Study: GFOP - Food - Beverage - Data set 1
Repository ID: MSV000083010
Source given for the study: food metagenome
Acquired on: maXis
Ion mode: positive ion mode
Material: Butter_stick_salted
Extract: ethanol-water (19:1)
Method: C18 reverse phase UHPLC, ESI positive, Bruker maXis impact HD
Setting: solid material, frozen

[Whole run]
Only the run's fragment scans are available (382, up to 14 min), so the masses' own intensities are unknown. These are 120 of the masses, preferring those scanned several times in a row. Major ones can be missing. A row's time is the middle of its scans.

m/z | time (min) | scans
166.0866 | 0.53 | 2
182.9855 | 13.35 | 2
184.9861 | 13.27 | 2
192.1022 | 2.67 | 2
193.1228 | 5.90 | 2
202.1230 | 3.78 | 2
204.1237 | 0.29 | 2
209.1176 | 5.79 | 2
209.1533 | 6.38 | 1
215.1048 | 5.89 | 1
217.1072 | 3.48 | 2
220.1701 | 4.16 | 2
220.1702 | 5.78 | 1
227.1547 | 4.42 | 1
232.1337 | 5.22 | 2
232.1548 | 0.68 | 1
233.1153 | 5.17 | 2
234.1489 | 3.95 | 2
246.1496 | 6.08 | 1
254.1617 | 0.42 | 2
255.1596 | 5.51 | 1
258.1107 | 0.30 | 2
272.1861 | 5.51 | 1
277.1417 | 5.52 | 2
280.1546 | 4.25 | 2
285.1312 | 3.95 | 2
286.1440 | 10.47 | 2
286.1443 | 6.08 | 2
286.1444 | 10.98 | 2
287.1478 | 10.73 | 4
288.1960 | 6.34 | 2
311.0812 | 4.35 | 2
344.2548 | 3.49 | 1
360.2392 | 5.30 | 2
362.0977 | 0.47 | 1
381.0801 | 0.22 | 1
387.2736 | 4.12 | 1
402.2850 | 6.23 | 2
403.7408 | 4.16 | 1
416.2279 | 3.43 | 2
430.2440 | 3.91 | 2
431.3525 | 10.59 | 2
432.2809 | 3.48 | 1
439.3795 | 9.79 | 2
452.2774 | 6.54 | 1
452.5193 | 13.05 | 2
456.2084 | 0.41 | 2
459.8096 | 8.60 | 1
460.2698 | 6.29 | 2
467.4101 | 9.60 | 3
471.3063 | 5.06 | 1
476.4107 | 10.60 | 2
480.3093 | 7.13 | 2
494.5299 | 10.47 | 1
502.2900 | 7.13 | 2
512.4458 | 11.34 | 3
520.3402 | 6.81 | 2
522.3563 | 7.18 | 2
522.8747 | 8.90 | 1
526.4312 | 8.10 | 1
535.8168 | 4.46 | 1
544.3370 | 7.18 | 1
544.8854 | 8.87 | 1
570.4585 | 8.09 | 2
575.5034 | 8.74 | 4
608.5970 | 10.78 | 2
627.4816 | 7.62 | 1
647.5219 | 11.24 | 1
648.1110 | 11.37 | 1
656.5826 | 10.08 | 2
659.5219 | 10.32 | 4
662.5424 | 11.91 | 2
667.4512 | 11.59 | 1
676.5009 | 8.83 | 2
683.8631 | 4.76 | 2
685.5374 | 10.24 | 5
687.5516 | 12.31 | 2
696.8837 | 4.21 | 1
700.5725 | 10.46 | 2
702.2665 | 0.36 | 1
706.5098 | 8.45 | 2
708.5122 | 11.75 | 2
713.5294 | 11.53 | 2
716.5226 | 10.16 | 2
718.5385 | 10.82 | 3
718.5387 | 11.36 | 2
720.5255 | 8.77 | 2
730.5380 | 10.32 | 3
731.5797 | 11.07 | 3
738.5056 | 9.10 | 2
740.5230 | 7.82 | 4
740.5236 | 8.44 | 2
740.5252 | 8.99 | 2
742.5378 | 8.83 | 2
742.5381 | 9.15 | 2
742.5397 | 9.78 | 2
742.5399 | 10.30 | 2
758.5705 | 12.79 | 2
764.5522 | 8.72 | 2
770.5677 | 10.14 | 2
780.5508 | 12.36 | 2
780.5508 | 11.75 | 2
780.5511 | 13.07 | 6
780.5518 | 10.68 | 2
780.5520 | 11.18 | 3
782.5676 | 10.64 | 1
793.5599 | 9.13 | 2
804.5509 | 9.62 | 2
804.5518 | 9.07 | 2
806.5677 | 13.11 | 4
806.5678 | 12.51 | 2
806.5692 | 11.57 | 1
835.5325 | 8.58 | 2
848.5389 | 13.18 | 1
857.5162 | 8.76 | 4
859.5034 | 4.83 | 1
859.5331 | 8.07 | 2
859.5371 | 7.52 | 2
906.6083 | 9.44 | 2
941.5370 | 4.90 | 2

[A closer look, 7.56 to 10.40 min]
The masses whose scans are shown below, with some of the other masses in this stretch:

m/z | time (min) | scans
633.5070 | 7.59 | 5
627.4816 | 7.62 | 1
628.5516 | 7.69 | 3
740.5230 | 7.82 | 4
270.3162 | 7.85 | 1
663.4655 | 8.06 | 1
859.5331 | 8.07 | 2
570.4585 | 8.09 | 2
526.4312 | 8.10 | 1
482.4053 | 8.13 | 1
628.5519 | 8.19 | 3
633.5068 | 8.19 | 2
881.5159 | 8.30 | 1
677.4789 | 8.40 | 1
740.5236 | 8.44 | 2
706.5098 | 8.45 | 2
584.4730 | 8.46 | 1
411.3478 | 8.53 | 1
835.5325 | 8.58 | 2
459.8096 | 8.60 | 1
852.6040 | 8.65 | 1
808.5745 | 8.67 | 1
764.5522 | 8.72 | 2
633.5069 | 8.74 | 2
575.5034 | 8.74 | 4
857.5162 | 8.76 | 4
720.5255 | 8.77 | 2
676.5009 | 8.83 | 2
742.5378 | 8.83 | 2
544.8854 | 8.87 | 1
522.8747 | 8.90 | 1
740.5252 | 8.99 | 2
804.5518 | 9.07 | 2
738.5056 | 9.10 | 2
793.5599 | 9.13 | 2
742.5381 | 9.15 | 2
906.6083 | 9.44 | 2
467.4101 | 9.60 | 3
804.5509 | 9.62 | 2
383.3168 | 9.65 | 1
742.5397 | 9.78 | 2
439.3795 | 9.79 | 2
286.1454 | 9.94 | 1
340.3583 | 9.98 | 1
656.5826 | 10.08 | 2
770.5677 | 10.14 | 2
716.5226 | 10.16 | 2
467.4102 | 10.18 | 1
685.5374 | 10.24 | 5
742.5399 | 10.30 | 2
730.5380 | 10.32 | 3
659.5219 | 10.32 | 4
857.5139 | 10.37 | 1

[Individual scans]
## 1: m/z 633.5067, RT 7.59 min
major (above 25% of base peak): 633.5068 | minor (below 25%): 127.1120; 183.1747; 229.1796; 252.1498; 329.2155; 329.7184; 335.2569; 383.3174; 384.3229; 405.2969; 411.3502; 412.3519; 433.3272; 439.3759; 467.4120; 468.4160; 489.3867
Best ion formula, uncertain: C37H70NaO6+.

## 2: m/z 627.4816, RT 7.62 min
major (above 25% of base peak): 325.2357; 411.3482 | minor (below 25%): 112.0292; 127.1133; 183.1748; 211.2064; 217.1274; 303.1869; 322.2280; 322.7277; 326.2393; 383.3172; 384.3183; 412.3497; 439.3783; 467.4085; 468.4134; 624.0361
Ion formula C34H68NaO8+; adduct and structure open. A better scan would help confirm this.

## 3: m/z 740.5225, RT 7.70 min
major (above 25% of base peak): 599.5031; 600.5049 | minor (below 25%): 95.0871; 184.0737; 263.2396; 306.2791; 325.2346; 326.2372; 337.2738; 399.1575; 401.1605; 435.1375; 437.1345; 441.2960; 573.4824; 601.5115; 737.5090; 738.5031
[M+H]+ of PE 36:4, C41H74NO8P (rule-based lipid annotation). Only the total of carbons and double bonds is known.

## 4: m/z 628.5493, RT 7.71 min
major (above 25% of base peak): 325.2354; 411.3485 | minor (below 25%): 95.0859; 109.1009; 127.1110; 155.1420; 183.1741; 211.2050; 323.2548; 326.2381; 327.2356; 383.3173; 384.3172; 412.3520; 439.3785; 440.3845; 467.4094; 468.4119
Lipid: TG 34:0 (C37H70O6, [M+NH4]+).

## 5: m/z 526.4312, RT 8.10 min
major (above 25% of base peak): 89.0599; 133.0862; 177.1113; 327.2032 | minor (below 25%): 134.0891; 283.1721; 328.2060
Likely formula C27H56O8 ([M+NH4]+, ion C27H60NO8+). Likely class: Organooxygen compounds.
Structure candidates for C27H56O8 [M+NH4]+, most likely first: CCCCCCCCCCCCCOCCOCCOCCOCCOCCOCCOCCO, p=19%; CCCCCCCCCCCC(C)OCCOCCOCCOCCOCCOCCOCCO (in silico), p=10%; not listed, p=71%

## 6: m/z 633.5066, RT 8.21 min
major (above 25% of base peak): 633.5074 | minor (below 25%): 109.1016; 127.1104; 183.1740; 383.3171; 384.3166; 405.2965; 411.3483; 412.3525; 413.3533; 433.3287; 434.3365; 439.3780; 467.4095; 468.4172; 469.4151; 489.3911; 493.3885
Likely formula C37H70O6 ([M+Na]+, ion C37H70NaO6+). Likely class: Glycerolipids.

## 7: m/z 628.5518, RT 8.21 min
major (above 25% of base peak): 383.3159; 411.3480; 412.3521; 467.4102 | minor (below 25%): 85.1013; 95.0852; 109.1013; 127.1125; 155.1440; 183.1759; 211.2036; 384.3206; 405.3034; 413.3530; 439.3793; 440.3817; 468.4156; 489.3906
[M+NH4]+ of TG 34:0, C37H70O6 (rule-based lipid annotation).

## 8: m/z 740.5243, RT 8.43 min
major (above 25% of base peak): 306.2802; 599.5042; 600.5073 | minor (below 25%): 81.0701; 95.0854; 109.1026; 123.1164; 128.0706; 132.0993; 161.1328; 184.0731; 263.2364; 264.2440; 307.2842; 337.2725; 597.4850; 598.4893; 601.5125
Ion formula C41H75NO8P+; adduct and structure open. Likely class: Glycerophospholipids.

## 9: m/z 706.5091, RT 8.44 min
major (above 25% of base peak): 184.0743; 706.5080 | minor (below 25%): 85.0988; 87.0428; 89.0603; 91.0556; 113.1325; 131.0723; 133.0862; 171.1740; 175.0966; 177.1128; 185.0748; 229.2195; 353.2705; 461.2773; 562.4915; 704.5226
Fragments with one fitting formula: 133.0862 C6H13O3+, 89.0603 C4H9O2+.

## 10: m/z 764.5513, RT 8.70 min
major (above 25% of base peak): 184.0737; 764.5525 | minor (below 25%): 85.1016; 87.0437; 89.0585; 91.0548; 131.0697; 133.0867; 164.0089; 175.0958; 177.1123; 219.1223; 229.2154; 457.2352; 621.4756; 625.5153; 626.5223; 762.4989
Fragments with one fitting formula: 133.0867 C6H13O3+, 91.0548 C7H7+, 87.0437 C4H7O2+, 85.1016 C6H13+.

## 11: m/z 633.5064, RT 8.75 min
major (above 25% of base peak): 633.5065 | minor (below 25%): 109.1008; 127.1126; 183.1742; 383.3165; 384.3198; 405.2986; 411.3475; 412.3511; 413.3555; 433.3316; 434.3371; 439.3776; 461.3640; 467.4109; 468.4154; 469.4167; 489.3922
Likely formula C37H70O6 ([M+Na]+, ion C37H70NaO6+). Likely class: Glycerolipids.

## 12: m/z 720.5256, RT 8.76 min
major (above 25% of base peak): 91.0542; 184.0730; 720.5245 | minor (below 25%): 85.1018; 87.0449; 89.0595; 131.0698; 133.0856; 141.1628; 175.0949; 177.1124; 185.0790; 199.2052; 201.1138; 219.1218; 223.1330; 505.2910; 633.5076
Fragments with one fitting formula: 91.0542 C7H7+, 89.0595 C4H9O2+, 87.0449 C4H7O2+, 85.1018 C6H13+.

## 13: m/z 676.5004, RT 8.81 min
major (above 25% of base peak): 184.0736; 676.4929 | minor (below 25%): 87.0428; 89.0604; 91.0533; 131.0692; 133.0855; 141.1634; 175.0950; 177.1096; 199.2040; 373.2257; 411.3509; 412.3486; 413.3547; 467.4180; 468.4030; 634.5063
Fragments with one fitting formula: 141.1634 C10H21+, 89.0604 C4H9O2+.

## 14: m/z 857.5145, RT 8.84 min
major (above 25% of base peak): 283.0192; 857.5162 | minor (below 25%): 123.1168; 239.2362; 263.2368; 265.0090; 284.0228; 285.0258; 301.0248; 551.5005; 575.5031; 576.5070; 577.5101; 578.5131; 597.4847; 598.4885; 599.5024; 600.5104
Likely formula C43H79O13P ([M+Na]+, ion C43H79NaO13P+). Likely class: Glycerophospholipids.

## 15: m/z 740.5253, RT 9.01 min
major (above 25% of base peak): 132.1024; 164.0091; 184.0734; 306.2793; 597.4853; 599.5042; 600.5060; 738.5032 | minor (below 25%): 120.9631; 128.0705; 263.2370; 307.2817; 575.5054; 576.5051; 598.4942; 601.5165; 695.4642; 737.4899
Ion formula C41H75NO8P+; adduct and structure open.

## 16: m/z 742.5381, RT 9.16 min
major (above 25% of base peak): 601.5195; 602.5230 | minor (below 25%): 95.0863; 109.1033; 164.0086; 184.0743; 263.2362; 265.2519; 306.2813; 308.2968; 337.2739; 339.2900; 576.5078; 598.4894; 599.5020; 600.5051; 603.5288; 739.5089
phosphatidylethanolamine; PE 36:3; C41H76NO8P; [M+H]+.

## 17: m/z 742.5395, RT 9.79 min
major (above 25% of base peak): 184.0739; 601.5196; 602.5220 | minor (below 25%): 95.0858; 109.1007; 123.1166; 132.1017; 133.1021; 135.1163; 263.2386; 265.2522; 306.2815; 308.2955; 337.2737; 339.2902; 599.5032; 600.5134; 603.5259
Ion formula C41H77NO8P+; adduct and structure open. Likely class: Glycerophospholipids.

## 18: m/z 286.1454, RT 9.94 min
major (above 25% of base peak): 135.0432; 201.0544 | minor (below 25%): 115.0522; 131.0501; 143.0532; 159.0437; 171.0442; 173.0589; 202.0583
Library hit: Piperine; C17H19NO3; [M+H]+; O=C(C=CC=Cc1ccc2c(c1)OCO2)N1CCCCC1. Class: Alkaloids and derivatives.

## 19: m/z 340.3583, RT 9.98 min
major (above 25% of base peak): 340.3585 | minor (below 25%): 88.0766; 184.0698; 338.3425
Likely formula C22H45NO ([M+H]+, ion C22H46NO+).
Structure candidates for C22H45NO [M+H]+, most likely first: N-octadecylbutanamide, CCCCCCCCCCCCCCCCCCNC(=O)CCC, p=11%; 4-octadecylmorpholine, CCCCCCCCCCCCCCCCCCN1CCOCC1, p=6%; 2-methyl-N-octadecylpropanamide, CCCCCCCCCCCCCCCCCCNC(=O)C(C)C, p=3%; not listed, p=80%

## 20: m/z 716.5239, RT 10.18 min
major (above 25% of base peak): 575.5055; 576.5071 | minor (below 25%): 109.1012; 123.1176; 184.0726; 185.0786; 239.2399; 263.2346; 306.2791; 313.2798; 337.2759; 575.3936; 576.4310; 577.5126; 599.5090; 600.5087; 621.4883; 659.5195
Ion formula C39H75NO8P+; adduct and structure open. Likely class: Glycerophospholipids.

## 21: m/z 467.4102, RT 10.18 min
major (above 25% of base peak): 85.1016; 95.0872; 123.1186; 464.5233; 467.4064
Best ion formula, uncertain: C29H55O4+.

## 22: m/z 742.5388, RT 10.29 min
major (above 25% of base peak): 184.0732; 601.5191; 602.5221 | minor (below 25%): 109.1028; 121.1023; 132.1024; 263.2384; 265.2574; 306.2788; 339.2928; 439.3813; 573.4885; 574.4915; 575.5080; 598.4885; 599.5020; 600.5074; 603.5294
Ion formula C41H77NO8P+; adduct and structure open. Likely class: Glycerophospholipids.

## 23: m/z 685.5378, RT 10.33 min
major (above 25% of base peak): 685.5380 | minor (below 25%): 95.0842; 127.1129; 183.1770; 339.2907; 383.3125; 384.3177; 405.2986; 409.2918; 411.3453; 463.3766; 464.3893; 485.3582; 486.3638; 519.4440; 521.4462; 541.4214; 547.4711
Best ion formula, uncertain: C43H73O6+. A better scan would help confirm this.

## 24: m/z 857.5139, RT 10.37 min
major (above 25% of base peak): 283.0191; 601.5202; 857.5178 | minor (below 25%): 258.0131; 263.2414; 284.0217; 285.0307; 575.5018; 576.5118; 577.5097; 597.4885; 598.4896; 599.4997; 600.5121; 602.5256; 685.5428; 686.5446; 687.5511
Likely formula C43H79O13P ([M+Na]+, ion C43H79NaO13P+). Likely class: Glycerophospholipids.

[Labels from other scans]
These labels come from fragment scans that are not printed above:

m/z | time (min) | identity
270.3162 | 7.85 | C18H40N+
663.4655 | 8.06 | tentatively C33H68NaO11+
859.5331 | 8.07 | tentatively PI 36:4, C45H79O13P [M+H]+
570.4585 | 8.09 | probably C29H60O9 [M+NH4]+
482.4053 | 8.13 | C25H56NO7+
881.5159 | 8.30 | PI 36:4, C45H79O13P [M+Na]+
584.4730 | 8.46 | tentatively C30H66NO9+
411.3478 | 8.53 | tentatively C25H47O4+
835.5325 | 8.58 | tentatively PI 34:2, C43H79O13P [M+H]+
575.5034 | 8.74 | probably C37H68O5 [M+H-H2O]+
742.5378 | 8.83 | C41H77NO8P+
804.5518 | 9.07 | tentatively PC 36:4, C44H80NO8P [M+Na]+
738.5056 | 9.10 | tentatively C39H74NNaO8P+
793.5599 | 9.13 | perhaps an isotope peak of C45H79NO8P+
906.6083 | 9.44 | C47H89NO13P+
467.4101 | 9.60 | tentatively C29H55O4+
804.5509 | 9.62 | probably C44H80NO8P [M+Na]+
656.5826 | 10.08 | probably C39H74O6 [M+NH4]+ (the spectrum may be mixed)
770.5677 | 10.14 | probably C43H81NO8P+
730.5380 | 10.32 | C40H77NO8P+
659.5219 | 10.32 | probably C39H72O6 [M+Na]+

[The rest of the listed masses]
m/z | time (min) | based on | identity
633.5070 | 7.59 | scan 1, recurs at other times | tentatively C37H70NaO6+ (perhaps background, or a peak's tail)
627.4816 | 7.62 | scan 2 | probably C34H68NaO8+
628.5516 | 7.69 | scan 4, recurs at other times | TG 34:0, C37H70O6 [M+NH4]+ (perhaps background, or a peak's tail)
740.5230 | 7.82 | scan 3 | PE 36:4, C41H74NO8P [M+H]+
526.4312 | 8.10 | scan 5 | probably C27H56O8 [M+NH4]+
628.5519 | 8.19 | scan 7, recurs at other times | TG 34:0, C37H70O6 [M+NH4]+ (perhaps background, or a peak's tail)
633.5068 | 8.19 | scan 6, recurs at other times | probably C37H70O6 [M+Na]+ (perhaps background, or a peak's tail)
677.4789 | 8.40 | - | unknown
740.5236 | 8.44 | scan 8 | C41H75NO8P+
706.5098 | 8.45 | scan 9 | unknown
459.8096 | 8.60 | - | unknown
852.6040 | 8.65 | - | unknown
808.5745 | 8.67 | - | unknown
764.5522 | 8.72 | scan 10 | unknown
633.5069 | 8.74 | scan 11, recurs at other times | probably C37H70O6 [M+Na]+ (perhaps background, or a peak's tail)
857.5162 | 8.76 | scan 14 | probably C43H79O13P [M+Na]+
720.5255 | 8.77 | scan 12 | unknown
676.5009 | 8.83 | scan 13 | unknown
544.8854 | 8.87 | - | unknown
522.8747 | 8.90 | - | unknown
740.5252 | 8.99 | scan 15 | C41H75NO8P+
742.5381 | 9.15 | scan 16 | PE 36:3, C41H76NO8P [M+H]+
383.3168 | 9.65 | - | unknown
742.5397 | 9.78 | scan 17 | C41H77NO8P+
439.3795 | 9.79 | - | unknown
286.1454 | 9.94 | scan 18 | putatively Piperine, C17H19NO3 [M+H]+
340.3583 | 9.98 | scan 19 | probably C22H45NO [M+H]+
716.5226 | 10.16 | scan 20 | C39H75NO8P+
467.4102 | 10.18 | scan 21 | tentatively C29H55O4+
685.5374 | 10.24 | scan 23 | tentatively C43H73O6+
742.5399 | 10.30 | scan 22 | C41H77NO8P+
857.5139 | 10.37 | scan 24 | probably C43H79O13P [M+Na]+